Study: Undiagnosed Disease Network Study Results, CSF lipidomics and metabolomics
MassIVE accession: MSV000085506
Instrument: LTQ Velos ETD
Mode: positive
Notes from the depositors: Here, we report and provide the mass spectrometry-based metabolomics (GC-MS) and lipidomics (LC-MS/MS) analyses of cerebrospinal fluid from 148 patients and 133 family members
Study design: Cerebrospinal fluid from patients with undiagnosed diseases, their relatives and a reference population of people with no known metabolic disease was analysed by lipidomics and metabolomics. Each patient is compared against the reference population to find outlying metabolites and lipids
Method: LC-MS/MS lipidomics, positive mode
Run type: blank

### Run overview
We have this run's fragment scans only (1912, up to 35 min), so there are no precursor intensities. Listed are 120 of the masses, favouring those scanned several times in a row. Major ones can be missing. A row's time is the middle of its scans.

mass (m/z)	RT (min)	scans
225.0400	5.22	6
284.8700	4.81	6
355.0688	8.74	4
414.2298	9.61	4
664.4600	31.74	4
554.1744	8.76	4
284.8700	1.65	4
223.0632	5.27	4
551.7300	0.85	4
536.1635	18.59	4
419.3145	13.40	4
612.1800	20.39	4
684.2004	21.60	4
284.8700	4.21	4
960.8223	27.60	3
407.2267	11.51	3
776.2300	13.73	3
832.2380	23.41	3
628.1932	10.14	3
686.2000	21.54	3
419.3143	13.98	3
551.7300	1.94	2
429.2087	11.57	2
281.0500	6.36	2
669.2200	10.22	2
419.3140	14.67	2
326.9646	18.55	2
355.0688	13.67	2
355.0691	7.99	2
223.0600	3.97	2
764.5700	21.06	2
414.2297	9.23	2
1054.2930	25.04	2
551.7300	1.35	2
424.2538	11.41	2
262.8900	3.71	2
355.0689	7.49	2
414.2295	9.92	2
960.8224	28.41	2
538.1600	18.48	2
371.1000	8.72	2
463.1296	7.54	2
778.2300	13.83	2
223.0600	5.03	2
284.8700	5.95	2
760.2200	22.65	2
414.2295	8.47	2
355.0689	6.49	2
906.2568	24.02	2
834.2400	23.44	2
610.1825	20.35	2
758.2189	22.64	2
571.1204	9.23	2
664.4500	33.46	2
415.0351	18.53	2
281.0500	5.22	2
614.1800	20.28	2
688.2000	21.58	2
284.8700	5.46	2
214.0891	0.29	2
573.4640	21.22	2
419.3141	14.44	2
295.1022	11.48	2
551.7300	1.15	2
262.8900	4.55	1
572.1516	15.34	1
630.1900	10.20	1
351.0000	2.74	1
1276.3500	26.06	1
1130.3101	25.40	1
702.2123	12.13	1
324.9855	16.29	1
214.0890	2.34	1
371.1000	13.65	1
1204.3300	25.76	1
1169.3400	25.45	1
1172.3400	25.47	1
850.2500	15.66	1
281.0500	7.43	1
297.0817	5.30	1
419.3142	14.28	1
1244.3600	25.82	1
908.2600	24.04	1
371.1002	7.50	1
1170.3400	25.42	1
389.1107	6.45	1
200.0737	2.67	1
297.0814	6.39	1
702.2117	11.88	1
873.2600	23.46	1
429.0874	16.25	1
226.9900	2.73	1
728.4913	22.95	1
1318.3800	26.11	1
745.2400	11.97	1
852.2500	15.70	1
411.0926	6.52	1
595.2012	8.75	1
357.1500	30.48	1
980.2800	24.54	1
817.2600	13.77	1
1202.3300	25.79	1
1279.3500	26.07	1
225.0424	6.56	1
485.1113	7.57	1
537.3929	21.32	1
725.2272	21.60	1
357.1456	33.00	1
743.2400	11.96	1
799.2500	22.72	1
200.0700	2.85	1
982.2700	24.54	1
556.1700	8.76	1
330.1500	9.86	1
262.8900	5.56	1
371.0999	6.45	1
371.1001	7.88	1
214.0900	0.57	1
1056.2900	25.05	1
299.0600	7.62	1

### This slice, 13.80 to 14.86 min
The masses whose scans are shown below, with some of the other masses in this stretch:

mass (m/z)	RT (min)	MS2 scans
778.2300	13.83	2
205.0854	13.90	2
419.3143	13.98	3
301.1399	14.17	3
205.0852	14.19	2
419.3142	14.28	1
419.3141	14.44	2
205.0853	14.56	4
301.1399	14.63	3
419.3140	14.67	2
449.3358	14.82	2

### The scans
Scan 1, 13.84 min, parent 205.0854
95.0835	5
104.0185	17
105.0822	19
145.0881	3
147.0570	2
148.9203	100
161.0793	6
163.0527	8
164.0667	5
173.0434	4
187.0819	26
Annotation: Ion formula C12H13O3+; adduct and structure open. A better scan would help confirm this. Much of the strong signal is not assigned to this ion.

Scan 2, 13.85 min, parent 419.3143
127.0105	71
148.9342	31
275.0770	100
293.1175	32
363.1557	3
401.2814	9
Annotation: Ion formula probably C26H43O4+. A better scan would help confirm this. Much of the strong signal is not assigned to this ion.

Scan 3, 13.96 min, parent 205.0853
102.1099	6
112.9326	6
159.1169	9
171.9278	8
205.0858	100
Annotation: Ion formula C12H13O3+; adduct and structure open. A better scan would help confirm this.

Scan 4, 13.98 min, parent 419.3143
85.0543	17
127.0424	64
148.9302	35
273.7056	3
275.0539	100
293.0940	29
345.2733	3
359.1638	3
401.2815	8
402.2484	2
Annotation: Ion formula probably C26H43O4+. A better scan would help confirm this. Much of the strong signal is not assigned to this ion.

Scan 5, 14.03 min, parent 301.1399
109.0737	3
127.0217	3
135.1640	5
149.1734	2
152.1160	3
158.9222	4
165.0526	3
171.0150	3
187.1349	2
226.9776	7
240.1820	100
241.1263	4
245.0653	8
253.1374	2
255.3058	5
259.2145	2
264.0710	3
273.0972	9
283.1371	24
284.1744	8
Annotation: Ion formula probably C16H22NaO4+. Another ion of the same compound would help confirm this.

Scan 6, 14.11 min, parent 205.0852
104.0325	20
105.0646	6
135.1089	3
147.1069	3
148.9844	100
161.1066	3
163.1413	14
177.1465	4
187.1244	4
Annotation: Ion formula probably C12H13O3+. A better scan would help confirm this. Much of the strong signal is not assigned to this ion.

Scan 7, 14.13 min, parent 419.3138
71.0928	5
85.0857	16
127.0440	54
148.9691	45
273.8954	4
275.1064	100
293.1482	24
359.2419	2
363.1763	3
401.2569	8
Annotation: Ion formula probably C26H43O4+. A better scan would help confirm this. Much of the strong signal is not assigned to this ion.

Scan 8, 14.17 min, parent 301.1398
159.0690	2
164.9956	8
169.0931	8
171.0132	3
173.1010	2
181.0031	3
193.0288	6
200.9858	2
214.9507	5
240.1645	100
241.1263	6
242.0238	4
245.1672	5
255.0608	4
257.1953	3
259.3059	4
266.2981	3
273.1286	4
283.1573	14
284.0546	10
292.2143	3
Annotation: Ion formula probably C16H22NaO4+. Another ion of the same compound would help confirm this.

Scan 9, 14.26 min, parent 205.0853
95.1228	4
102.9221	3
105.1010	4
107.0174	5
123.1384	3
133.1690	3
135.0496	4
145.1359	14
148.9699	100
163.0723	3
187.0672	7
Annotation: Ion formula probably C12H13O3+. A better scan would help confirm this. Much of the strong signal is not assigned to this ion.

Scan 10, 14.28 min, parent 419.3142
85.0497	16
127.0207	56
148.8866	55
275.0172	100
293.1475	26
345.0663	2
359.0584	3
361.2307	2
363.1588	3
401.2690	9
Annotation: Ion formula probably C26H43O4+. A better scan would help confirm this. Much of the strong signal is not assigned to this ion.

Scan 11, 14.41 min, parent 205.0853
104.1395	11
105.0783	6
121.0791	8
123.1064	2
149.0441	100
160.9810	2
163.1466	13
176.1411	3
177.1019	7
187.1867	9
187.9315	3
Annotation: Ion formula probably C12H13O3+. A better scan would help confirm this. Much of the strong signal is not assigned to this ion.

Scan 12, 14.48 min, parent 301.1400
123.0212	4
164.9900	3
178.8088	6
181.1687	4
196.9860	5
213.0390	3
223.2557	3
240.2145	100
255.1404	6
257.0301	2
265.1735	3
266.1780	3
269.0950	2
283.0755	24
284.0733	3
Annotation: Ion formula C16H22NaO4+; adduct and structure open. Another ion of the same compound would help confirm this.

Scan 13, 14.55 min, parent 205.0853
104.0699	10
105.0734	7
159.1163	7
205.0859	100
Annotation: Ion formula probably C12H13O3+. A better scan would help confirm this.

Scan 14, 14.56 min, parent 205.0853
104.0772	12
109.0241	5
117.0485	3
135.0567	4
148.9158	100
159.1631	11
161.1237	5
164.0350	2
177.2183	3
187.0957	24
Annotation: Ion formula probably C12H13O3+. A better scan would help confirm this. Much of the strong signal is not assigned to this ion.

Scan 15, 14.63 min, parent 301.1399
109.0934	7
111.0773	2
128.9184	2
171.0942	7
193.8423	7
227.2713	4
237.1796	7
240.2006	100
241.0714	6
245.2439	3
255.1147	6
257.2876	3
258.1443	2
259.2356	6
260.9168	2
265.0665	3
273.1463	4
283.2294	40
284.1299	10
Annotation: Ion formula C16H22NaO4+; adduct and structure open. Another ion of the same compound would help confirm this.

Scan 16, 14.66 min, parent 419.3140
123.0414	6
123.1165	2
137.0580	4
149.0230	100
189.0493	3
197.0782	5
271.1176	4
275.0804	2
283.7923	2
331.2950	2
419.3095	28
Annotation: Candidate ion formulas, none certain: C24H44NaO4+, score 0.13.

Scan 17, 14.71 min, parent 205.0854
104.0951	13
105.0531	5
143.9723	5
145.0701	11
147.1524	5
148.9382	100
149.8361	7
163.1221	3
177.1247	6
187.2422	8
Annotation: Ion formula C12H13O3+; adduct and structure open. A better scan would help confirm this. Much of the strong signal is not assigned to this ion.

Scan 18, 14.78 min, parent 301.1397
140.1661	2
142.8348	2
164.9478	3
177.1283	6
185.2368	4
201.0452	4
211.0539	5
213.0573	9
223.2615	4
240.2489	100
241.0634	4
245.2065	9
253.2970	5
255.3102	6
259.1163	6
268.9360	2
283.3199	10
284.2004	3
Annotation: Ion formula C16H22NaO4+; adduct and structure open. Another ion of the same compound would help confirm this.

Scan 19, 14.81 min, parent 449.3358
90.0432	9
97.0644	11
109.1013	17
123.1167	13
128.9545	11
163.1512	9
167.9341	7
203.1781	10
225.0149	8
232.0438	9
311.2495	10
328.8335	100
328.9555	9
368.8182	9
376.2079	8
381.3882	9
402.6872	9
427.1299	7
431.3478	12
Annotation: Low-mass fragments fit 123.1167 C9H15+, 109.1013 C8H13+.

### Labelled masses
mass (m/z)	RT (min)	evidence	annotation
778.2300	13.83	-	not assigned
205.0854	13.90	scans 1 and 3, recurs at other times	probably C12H13O3+ (the spectrum may be mixed) (perhaps background, or a peak's tail)
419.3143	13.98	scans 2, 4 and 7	tentatively C26H43O4+ (the spectrum may be mixed)
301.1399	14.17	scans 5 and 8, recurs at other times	tentatively C16H22NaO4+ (perhaps background, or a peak's tail)
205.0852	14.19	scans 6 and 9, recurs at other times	tentatively C12H13O3+ (the spectrum may be mixed) (perhaps background, or a peak's tail)
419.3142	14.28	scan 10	tentatively C26H43O4+ (the spectrum may be mixed)
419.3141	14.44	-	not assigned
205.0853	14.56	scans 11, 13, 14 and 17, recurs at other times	tentatively C12H13O3+ (the spectrum may be mixed) (perhaps background, or a peak's tail)
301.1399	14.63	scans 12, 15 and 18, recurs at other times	probably C16H22NaO4+ (perhaps background, or a peak's tail)
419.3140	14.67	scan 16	not assigned
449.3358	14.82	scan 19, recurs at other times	not assigned (perhaps background, or a peak's tail)